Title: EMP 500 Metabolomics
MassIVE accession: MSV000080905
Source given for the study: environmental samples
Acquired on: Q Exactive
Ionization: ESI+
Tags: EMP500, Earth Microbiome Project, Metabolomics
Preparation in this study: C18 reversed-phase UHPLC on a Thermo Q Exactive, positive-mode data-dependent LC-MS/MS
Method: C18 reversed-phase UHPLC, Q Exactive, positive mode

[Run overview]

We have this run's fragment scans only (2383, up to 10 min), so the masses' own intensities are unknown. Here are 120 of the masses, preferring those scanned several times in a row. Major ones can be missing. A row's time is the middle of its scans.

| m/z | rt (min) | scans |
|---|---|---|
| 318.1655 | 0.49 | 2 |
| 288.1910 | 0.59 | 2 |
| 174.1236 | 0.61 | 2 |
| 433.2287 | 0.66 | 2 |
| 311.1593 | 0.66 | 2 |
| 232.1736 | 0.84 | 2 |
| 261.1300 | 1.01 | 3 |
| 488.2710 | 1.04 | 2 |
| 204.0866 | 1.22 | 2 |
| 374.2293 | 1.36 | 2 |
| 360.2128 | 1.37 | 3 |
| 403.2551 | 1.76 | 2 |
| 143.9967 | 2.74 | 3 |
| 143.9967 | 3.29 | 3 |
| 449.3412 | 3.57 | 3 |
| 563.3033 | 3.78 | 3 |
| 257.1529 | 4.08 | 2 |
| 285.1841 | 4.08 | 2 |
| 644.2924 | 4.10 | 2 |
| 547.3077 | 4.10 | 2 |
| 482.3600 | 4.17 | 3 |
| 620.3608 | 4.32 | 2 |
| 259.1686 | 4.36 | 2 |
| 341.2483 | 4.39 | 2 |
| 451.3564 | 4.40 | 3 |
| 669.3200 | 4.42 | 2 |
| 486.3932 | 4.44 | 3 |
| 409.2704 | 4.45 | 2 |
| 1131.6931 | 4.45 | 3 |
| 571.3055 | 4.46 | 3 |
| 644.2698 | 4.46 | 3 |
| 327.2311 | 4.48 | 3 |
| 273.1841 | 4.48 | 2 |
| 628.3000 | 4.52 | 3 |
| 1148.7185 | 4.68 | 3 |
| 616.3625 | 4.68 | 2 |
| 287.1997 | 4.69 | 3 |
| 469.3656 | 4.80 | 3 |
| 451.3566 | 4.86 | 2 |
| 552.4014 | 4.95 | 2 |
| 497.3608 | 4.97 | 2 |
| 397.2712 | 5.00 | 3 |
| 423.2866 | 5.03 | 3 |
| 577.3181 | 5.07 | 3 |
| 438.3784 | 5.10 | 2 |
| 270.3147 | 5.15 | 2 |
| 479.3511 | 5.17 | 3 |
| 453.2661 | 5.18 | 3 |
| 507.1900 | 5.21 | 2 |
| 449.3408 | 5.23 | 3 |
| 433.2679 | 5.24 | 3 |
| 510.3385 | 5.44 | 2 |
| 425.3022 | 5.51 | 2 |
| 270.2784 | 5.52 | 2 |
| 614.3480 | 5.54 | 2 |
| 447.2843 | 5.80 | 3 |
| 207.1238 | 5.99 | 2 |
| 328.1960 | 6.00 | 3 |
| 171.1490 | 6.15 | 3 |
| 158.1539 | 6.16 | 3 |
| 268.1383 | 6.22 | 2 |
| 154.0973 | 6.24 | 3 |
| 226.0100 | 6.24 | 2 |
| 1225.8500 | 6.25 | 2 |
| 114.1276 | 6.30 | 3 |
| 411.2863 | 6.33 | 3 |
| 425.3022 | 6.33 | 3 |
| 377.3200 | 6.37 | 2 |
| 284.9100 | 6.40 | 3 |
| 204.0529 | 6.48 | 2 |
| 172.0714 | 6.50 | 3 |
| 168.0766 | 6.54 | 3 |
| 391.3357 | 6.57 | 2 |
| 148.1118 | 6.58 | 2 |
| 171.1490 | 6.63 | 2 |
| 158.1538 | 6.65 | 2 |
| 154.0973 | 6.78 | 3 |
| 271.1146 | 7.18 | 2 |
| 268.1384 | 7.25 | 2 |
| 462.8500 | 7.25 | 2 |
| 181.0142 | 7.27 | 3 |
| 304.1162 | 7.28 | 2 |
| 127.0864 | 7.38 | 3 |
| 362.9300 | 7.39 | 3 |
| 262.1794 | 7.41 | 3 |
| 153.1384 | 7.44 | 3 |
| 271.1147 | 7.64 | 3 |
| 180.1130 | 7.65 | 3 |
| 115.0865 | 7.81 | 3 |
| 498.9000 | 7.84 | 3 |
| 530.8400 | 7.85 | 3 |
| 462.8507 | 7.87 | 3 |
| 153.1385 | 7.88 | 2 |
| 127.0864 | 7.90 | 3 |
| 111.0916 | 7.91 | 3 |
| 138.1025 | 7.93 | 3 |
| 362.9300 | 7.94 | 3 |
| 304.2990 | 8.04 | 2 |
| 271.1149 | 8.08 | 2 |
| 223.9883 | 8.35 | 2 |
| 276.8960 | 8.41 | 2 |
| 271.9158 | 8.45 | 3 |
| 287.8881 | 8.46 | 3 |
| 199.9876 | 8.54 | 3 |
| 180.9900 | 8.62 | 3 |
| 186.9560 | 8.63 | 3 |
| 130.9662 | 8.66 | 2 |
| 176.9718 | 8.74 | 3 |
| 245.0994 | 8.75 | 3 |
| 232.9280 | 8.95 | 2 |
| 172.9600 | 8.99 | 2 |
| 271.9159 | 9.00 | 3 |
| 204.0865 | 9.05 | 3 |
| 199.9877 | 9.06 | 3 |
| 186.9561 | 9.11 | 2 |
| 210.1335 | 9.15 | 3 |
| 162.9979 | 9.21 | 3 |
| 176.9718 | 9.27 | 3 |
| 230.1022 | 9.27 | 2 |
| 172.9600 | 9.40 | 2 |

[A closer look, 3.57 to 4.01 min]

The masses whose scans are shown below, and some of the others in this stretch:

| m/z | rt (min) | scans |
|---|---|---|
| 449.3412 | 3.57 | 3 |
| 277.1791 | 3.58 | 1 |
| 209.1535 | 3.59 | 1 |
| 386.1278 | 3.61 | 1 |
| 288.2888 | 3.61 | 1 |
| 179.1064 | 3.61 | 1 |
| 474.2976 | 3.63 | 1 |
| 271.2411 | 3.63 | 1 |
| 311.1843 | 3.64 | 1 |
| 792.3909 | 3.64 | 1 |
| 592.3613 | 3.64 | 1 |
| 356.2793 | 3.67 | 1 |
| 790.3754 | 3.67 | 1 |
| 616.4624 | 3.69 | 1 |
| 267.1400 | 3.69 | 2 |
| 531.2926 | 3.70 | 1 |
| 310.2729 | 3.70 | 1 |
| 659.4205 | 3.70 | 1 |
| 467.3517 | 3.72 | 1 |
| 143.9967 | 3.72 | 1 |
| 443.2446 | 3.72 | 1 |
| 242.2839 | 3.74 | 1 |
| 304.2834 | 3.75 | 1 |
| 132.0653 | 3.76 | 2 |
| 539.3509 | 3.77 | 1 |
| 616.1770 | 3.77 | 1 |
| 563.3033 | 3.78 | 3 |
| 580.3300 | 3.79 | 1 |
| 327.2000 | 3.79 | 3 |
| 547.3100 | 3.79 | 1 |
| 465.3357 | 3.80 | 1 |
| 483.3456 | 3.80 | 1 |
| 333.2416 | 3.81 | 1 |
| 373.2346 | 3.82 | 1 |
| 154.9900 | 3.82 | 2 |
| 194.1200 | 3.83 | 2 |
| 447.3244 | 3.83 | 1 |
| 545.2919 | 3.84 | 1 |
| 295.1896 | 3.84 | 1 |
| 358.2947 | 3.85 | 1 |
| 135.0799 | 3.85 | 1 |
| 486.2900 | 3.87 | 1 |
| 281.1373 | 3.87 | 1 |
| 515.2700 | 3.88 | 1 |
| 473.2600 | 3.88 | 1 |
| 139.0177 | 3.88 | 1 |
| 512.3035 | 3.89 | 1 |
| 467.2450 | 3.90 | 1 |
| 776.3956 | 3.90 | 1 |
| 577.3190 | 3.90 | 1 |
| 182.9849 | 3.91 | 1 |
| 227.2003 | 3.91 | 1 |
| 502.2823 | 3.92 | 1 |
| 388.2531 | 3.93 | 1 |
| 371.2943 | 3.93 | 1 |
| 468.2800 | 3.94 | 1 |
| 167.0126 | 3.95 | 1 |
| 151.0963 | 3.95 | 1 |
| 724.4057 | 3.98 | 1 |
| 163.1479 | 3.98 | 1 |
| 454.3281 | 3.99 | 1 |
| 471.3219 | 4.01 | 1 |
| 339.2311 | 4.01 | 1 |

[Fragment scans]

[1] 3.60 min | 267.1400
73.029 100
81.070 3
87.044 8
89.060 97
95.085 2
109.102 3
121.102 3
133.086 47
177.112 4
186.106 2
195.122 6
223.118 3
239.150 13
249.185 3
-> Low-mass fragments fit 89.060 C4H9O2+, 87.044 C4H7O2+, 73.029 C3H5O2+. Possible markers: 89.060 (polyethylene glycol unit).

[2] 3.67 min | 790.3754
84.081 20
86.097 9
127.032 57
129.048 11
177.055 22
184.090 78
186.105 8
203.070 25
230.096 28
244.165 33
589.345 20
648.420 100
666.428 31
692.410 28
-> Low-mass fragments fit 86.097 C5H12N+, 84.081 C5H10N+. Possible markers: 84.081 (lysine or pipecolate immonium).

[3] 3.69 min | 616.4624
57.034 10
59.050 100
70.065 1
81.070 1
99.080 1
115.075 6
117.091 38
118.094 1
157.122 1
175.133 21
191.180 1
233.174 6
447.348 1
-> [M+NH4]+ of C30H62O11, probably PPG (10), CC(O)COC(C)COC(C)COC(C)COC(C)COC(C)COC(C)COC(C)COC(C)COC(C)CO. (p = 0.81). Class: Organooxygen compounds.
Ranked candidates for C30H62O11 [M+NH4]+:
- PPG (10), CC(O)COC(C)COC(C)COC(C)COC(C)COC(C)COC(C)COC(C)COC(C)COC(C)CO: 0.81
- CC(O)COC(C)COC(C)COC(C)COC(C)COCC(C)OCC(C)OCC(C)OCC(C)OCC(C)O: 0.06
- not listed: 0.13
Annotated peaks:
- 233.174 = C12H25O4+
- 175.133 = C9H19O3+
- 117.091 = C6H13O2+
- 115.075 = C6H11O2+
- 59.050 = C3H7O+
- 57.034 = C3H5O+

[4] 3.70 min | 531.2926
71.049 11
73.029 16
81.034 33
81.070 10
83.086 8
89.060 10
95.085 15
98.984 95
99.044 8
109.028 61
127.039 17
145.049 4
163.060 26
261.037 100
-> Tentative formulas, best first: C28H44NaO8+, score 0.24. Low-mass fragments fit 127.039 C6H7O3+, 109.028 C6H5O2+, 99.044 C5H7O2+, 95.085 C7H11+, 89.060 C4H9O2+, 83.086 C6H11+, 81.070 C6H9+, 81.034 C5H5O+, 73.029 C3H5O2+, 71.049 C4H7O+.

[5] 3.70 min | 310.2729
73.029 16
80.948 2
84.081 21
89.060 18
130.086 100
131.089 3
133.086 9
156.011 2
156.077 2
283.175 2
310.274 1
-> Tentative composition C19H36NO2+. (p = 0.89).
Annotated peaks:
- 310.274 = C19H36NO2+ precursor
- 130.086 = C6H12NO2+
- 84.081 = C5H10N+
- 73.029 = C3H5O2+

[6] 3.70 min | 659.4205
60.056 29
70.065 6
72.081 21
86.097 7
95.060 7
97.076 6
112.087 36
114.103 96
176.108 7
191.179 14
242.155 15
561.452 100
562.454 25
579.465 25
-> Losses from the precursor: SO3 to 579.465. Low-mass fragments fit 112.087 C5H10N3+, 97.076 C5H9N2+, 95.060 C5H7N2+, 86.097 C5H12N+, 72.081 C4H10N+, 70.065 C4H8N+.

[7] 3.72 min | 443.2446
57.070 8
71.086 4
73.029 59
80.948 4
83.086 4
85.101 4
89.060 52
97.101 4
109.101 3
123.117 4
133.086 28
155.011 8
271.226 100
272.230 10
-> Tentative formulas, best first: C23H39O6S+, score 0.17. Low-mass fragments fit 89.060 C4H9O2+, 73.029 C3H5O2+, 57.070 C4H9+. Possible markers: 89.060 (polyethylene glycol unit).

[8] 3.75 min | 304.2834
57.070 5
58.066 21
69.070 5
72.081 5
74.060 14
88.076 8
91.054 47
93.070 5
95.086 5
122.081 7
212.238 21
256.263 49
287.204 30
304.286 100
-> Tentatively N,N-bis(2-hydroxyethyl)tridecan-1-amine oxide, CCCCCCCCCCCCC[N+]([O-])(CCO)CCO or a related isomer (C17H37NO3, [M+H]+). (p = 0.64). Class: Organonitrogen compounds.
Annotated peaks:
- 304.286 = C17H38NO3+ precursor
- 256.263 = C16H34NO+
- 212.238 = C14H30N+
- 122.081 = C4H12NO3+
- 95.086 = C7H11+
- 93.070 = C7H9+
- 91.054 = C7H7+
- 88.076 = C4H10NO+
- 74.060 = C3H8NO+
- 72.081 = C4H10N+
- 69.070 = C5H9+
- 58.066 = C3H8N+
- 57.070 = C4H9+

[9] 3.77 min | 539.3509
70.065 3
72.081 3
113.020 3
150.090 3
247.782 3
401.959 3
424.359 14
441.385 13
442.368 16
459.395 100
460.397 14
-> Likely formula C29H50N2O5S ([M+H]+, ion C29H51N2O5S+). (p = 0.71).
Annotated peaks:
- 459.395 = C29H51N2O2+
- 442.368 = C29H48NO2+
- 441.385 = C29H49N2O+
- 424.359 = C26H50NOS+

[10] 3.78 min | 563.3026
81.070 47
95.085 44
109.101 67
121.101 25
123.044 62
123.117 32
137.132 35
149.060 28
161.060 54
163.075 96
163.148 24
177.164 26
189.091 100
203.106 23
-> Likely formula C31H46O7S ([M+H]+, ion C31H47O7S+). (p = 0.76).
Annotated peaks:
- 203.106 = C13H15O2+
- 189.091 = C12H13O2+
- 177.164 = C13H21+
- 163.148 = C12H19+
- 163.075 = C10H11O2+
- 161.060 = C10H9O2+
- 149.060 = C9H9O2+
- 137.132 = C10H17+
- 123.117 = C9H15+
- 123.044 = C7H7O2+
- 121.101 = C9H13+
- 109.101 = C8H13+
- 95.085 = C7H11+
- 81.070 = C6H9+

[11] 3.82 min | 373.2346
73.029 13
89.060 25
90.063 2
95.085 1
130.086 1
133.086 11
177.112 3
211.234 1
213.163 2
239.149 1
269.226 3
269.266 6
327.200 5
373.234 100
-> Low-mass fragments fit 133.086 C6H13O3+, 89.060 C4H9O2+, 73.029 C3H5O2+. Possible markers: 133.086 (polyethylene glycol unit), 89.060 (polyethylene glycol unit).

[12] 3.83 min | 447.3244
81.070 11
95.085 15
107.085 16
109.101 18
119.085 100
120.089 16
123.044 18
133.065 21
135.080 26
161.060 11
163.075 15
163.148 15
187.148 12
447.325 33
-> Tentative formulas, best first: C31H43O2+, score 0.79. Assuming C31H43O2+: assigned ions: 187.148 C14H19+, 163.148 C12H19+, 163.075 C10H11O2+, 161.060 C10H9O2+, 135.080 C9H11O+, 133.065 C9H9O+, 123.044 C7H7O2+, 119.085 C9H11+, 109.101 C8H13+, 107.085 C8H11+, 95.085 C7H11+, 81.070 C6H9+.

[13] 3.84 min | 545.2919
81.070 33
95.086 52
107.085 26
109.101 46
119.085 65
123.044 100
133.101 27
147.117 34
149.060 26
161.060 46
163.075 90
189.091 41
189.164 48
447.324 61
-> Comes out with scan 10, and together they fit one molecule, C31H46O7S, as [M+H]+ there and [M+H-H2O]+ here. The ion is then C31H45O6S+.
Annotated peaks:
- 447.324 = C31H43O2+
- 189.164 = C14H21+
- 189.091 = C12H13O2+
- 163.075 = C10H11O2+
- 161.060 = C10H9O2+
- 149.060 = C9H9O2+
- 147.117 = C11H15+
- 133.101 = C10H13+
- 123.044 = C7H7O2+
- 119.085 = C9H11+
- 109.101 = C8H13+
- 107.085 = C8H11+
- 95.086 = C7H11+
- 81.070 = C6H9+

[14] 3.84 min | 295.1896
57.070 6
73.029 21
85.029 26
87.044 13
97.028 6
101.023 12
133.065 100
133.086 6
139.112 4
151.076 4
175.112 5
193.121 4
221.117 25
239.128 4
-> Likely formula C17H26O4 ([M+H]+, ion C17H27O4+). (p = 0.79).
Annotated peaks:
- 239.128 = C13H19O4+
- 221.117 = C13H17O3+
- 193.121 = C12H17O2+
- 175.112 = C12H15O+
- 151.076 = C9H11O2+
- 139.112 = C9H15O+
- 133.065 = C9H9O+
- 101.023 = C4H5O3+
- 97.028 = C5H5O2+
- 87.044 = C4H7O2+
- 85.029 = C4H5O2+
- 73.029 = C3H5O2+
- 57.070 = C4H9+

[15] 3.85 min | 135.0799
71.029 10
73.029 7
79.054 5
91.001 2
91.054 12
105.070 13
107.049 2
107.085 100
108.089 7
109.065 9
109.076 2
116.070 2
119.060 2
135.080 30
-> Likely formula C9H10O ([M+H]+, ion C9H11O+). (p = 0.86). Class: Benzene and substituted derivatives.
Ranked candidates for C9H10O [M+H]+:
- 3,4-Dimethylbenzaldehyde, Cc1ccc(C=O)cc1C: 0.15
- 2,4-Dimethylbenzaldehyde, Cc1ccc(C=O)c(C)c1: 0.07
- 3,5-Dimethylbenzaldehyde, Cc1cc(C)cc(C=O)c1: 0.04
- not listed: 0.74
Annotated peaks:
- 135.080 = C9H11O+ precursor
- 109.065 = C7H9O+
- 107.085 = C8H11+
- 105.070 = C8H9+
- 91.054 = C7H7+
- 79.054 = C6H7+

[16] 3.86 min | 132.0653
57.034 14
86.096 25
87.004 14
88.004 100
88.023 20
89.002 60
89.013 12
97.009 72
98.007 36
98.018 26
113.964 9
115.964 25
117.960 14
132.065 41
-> Tentative composition C5H10NO3+. This spectrum alone may not be enough to confirm it. Much of the strong signal is not assigned to this ion.

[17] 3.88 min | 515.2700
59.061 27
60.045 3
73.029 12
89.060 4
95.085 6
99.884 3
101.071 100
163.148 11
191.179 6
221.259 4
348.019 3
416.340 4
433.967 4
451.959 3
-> Tentative formulas, best first: C23H39N4O9+, score 0.11. Low-mass fragments fit 163.148 C12H19+, 101.071 C4H9N2O+, 95.085 C7H11+, 73.029 C3H5O2+, 59.061 C2H7N2+.

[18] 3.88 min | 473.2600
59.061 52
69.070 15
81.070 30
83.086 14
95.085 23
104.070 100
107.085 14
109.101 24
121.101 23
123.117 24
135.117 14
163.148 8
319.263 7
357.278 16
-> Tentative composition C22H43NaO7P+. This ion alone may not settle the call. (p = 0.62).
Annotated peaks:
- 319.263 = C21H35O2+
- 163.148 = C12H19+
- 135.117 = C10H15+
- 123.117 = C9H15+
- 121.101 = C9H13+
- 109.101 = C8H13+
- 107.085 = C8H11+
- 95.085 = C7H11+
- 83.086 = C6H11+
- 81.070 = C6H9+
- 69.070 = C5H9+

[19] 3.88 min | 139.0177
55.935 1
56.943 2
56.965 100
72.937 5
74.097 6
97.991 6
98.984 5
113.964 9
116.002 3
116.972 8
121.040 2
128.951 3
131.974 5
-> Likely inorganic or metal-containing ion. (p = 0.80)

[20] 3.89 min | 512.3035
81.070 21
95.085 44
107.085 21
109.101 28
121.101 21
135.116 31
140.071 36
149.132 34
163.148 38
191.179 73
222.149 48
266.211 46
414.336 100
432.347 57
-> Tentative composition C27H46NO6S+. (p = 0.59).
Annotated peaks:
- 432.347 = C27H46NO3+
- 414.336 = C27H44NO2+
- 266.211 = C16H28NO2+
- 222.149 = C13H20NO2+
- 191.179 = C14H23+
- 163.148 = C12H19+
- 149.132 = C11H17+
- 140.071 = C7H10NO2+
- 135.116 = C10H15+
- 121.101 = C9H13+
- 109.101 = C8H13+
- 107.085 = C8H11+
- 95.085 = C7H11+
- 81.070 = C6H9+

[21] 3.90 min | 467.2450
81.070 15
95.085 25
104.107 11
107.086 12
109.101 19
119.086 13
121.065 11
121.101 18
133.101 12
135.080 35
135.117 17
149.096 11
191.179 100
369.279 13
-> Low-mass fragments fit 149.096 C10H13O+, 135.117 C10H15+, 133.101 C10H13+, 121.101 C9H13+, 119.086 C9H11+, 109.101 C8H13+, 107.086 C8H11+, 104.107 C5H14NO+, 95.085 C7H11+, 81.070 C6H9+.

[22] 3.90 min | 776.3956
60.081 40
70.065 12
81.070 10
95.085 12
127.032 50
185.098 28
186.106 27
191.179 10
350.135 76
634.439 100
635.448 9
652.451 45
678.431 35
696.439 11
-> Losses from the precursor: SO3 to 696.439. Low-mass fragments fit 95.085 C7H11+, 81.070 C6H9+, 70.065 C4H8N+, 60.081 C3H10N+.

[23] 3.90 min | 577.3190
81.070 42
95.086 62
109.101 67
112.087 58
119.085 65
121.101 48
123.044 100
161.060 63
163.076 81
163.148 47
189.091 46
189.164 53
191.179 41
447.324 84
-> Low-mass fragments fit 163.148 C12H19+, 121.101 C9H13+, 119.085 C9H11+, 112.087 C5H10N3+, 109.101 C8H13+, 95.086 C7H11+, 81.070 C6H9+.

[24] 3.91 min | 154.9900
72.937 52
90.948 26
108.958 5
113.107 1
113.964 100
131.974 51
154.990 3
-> Likely inorganic or metal-containing ion. (p = 0.80)

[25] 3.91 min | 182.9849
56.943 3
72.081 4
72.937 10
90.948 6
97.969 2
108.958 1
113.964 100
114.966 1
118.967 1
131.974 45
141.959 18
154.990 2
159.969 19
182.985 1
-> Likely inorganic or metal-containing ion. (p = 0.80)

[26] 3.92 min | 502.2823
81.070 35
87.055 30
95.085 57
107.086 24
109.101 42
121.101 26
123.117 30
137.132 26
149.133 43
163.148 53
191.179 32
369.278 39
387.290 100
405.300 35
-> Likely formula C25H40O7S ([M+NH4]+, ion C25H44NO7S+). (p = 0.98).
Annotated peaks:
- 405.300 = C25H41O4+
- 191.179 = C14H23+
- 163.148 = C12H19+
- 149.133 = C11H17+
- 137.132 = C10H17+
- 123.117 = C9H15+
- 121.101 = C9H13+
- 109.101 = C8H13+
- 107.086 = C8H11+
- 95.085 = C7H11+
- 81.070 = C6H9+

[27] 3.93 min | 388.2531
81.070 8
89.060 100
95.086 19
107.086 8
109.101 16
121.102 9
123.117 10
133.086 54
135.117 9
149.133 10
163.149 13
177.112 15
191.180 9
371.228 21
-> [M+NH4]+ of C16H34O9, probably Octaethylene glycol, OCCOCCOCCOCCOCCOCCOCCOCCO. (p = 0.83).
Ranked candidates for C16H34O9 [M+NH4]+:
- Octaethylene glycol, OCCOCCOCCOCCOCCOCCOCCOCCO: 0.83
- not listed: 0.17
Annotated peaks:
- 371.228 = C16H35O9+
- 191.180 = C14H23+
- 177.112 = C8H17O4+ (piece *CCOCCOCCOCCO)
- 163.149 = C12H19+
- 149.133 = C11H17+
- 135.117 = C10H15+
- 133.086 = C6H13O3+ (piece *CCOCCOCCO)
- 123.117 = C9H15+
- 121.102 = C9H13+
- 109.101 = C8H13+
- 107.086 = C8H11+
- 95.086 = C7H11+
- 89.060 = C4H9O2+ (piece *CCOCCO)
- 81.070 = C6H9+

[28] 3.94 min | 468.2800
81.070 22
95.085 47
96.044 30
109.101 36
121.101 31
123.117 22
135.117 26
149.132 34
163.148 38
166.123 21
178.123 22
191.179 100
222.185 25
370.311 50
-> Tentative composition C21H42NO10+. This ion alone may not settle the call. (p = 0.69).
Annotated peaks:
- 222.185 = C14H24NO+
- 191.179 = C14H23+
- 178.123 = C11H16NO+
- 166.123 = C10H16NO+
- 163.148 = C12H19+
- 149.132 = C11H17+
- 135.117 = C10H15+
- 123.117 = C9H15+
- 121.101 = C9H13+
- 109.101 = C8H13+
- 96.044 = C5H6NO+
- 95.085 = C7H11+
- 81.070 = C6H9+

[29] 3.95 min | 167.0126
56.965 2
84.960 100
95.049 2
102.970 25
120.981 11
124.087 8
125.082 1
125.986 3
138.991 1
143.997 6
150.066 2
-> Likely inorganic or metal-containing ion. (p = 0.80)

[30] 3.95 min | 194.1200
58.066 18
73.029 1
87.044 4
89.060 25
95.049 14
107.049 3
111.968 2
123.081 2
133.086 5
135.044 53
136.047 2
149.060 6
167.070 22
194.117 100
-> Likely formula C11H15NO2 ([M+H]+, ion C11H16NO2+). (p = 0.87).
Annotated peaks:
- 194.117 = C11H16NO2+ precursor
- 149.060 = C9H9O2+
- 135.044 = C8H7O2+
- 123.081 = C8H11O+
- 107.049 = C7H7O+
- 95.049 = C6H7O+
- 87.044 = C4H7O2+
- 58.066 = C3H8N+

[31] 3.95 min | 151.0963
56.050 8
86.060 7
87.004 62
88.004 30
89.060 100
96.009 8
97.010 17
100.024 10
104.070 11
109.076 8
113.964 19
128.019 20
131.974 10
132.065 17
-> [M+H]+ of C6H14O4, probably Triethylene glycol, OCCOCCOCCO. Much of the strong signal is not assigned to this ion.

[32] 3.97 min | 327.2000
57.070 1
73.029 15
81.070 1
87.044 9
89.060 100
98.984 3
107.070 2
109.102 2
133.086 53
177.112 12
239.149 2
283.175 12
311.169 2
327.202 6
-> [M+H]+ of C14H30O8, probably heptaethylene glycol, OCCOCCOCCOCCOCCOCCOCCO. (p = 0.74). Class: Organooxygen compounds.
Ranked candidates for C14H30O8 [M+H]+:
- heptaethylene glycol, OCCOCCOCCOCCOCCOCCOCCO: 0.74
- not listed: 0.26
Annotated peaks:
- 327.202 = C14H31O8+ precursor
- 283.175 = C12H27O7+
- 177.112 = C8H17O4+ (piece *CCOCCOCCOCCO)
- 133.086 = C6H13O3+ (piece *CCOCCOCCO)
- 89.060 = C4H9O2+ (piece *CCOCCO)
- 87.044 = C4H7O2+
- 73.029 = C3H5O2+

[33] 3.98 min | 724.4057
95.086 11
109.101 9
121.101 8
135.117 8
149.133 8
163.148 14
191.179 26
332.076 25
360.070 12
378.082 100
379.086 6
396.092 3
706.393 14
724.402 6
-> Tentative composition C34H62NO15+. This scan alone may not settle the call. (p = 0.50).
Annotated peaks:
- 378.082 = C17H16NO9+
- 360.070 = C17H14NO8+
- 332.076 = C16H14NO7+
- 191.179 = C14H23+
- 163.148 = C12H19+
- 149.133 = C11H17+
- 135.117 = C10H15+
- 121.101 = C9H13+
- 109.101 = C8H13+
- 95.086 = C7H11+

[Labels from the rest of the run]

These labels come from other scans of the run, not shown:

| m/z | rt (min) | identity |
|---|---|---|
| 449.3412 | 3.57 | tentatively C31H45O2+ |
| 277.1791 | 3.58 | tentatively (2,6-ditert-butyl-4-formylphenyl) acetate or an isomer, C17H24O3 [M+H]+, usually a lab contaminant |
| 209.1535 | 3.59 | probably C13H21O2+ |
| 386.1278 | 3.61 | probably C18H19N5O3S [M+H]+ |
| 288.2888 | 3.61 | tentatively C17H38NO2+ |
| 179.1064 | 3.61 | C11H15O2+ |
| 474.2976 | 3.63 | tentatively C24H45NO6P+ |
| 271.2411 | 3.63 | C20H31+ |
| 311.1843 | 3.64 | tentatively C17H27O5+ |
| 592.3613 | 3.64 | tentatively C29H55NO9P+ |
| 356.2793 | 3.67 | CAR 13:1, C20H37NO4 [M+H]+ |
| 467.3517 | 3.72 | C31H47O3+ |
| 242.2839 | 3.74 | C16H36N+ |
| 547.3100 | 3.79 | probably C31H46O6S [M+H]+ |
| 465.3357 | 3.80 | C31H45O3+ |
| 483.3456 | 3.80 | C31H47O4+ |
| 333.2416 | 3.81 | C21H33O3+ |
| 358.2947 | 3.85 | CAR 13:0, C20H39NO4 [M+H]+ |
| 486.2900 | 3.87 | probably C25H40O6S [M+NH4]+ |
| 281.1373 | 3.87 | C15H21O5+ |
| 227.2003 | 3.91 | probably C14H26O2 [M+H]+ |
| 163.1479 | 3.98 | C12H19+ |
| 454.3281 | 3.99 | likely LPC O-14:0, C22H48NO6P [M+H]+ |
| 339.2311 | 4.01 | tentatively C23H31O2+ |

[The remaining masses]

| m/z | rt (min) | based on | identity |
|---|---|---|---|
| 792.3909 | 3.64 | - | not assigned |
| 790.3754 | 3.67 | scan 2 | not assigned |
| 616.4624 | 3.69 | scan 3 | likely PPG (10), C30H62O11 [M+NH4]+, usually a lab contaminant |
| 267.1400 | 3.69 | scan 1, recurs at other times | not assigned (perhaps background, or a peak's tail) |
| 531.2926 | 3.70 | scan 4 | not assigned |
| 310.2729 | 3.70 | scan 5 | tentatively C19H36NO2+ |
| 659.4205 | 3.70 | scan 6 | not assigned |
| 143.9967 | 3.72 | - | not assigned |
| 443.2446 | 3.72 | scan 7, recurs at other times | not assigned (perhaps background, or a peak's tail) |
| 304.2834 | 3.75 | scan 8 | tentatively N,N-bis(2-hydroxyethyl)tridecan-1-amine oxide or an isomer, C17H37NO3 [M+H]+, usually a lab contaminant |
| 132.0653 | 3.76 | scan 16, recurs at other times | tentatively C5H10NO3+ (the spectrum may be mixed) (perhaps background, or a peak's tail) |
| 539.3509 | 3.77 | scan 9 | probably C29H50N2O5S [M+H]+ |
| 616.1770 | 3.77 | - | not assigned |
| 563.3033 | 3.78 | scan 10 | probably C31H46O7S [M+H]+ |
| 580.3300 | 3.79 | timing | probably [M+NH4]+ of the molecule that gives 563.3033 (C31H46O7S) |
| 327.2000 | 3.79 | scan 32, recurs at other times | likely heptaethylene glycol, C14H30O8 [M+H]+, usually a lab contaminant (perhaps background, or a peak's tail) |
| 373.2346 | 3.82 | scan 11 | not assigned |
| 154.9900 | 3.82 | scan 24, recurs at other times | probably an inorganic or metal-containing ion (perhaps background, or a peak's tail) |
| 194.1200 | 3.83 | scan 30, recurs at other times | probably C11H15NO2 [M+H]+ (perhaps background, or a peak's tail) |
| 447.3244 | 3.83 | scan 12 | not assigned |
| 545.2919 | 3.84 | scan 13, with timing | probably [M+H-H2O]+ of the molecule that gives 563.3033 (C31H46O7S) |
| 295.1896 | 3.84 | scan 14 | probably C17H26O4 [M+H]+ |
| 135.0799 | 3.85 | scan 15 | probably C9H10O [M+H]+ |
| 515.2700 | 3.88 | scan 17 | not assigned |
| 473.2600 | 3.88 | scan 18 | tentatively C22H43NaO7P+ |
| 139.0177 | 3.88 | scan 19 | probably an inorganic or metal-containing ion |
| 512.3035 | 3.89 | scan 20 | tentatively C27H46NO6S+ |
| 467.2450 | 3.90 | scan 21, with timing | probably [M+H-H2O]+ of the molecule that gives 502.2823 (C25H40O7S) |
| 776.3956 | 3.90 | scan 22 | not assigned |
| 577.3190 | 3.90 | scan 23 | not assigned |
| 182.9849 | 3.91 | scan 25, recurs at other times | probably an inorganic or metal-containing ion (perhaps background, or a peak's tail) |
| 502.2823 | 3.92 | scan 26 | probably C25H40O7S [M+NH4]+ |
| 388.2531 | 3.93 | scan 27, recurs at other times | likely Octaethylene glycol, C16H34O9 [M+NH4]+, usually a lab contaminant (perhaps background, or a peak's tail) |
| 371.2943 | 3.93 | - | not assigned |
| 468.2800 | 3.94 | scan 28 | tentatively C21H42NO10+ |
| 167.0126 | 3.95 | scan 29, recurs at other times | probably an inorganic or metal-containing ion (perhaps background, or a peak's tail) |
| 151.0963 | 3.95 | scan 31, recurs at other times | likely Triethylene glycol, C6H14O4 [M+H]+ (the spectrum may be mixed), usually a lab contaminant (perhaps background, or a peak's tail) |
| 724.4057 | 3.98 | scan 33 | tentatively C34H62NO15+ |
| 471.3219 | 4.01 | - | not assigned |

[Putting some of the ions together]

- At 3.78 min, 3 masses probably come from one molecule, C31H46O7S: 563.3033 [M+H]+, 580.3300 [M+NH4]+ and 545.2919 [M+H-H2O]+.
- At 3.92 min, 2 masses probably come from one molecule, C25H40O7S: 502.2823 [M+NH4]+ and 467.2450 [M+H-H2O]+.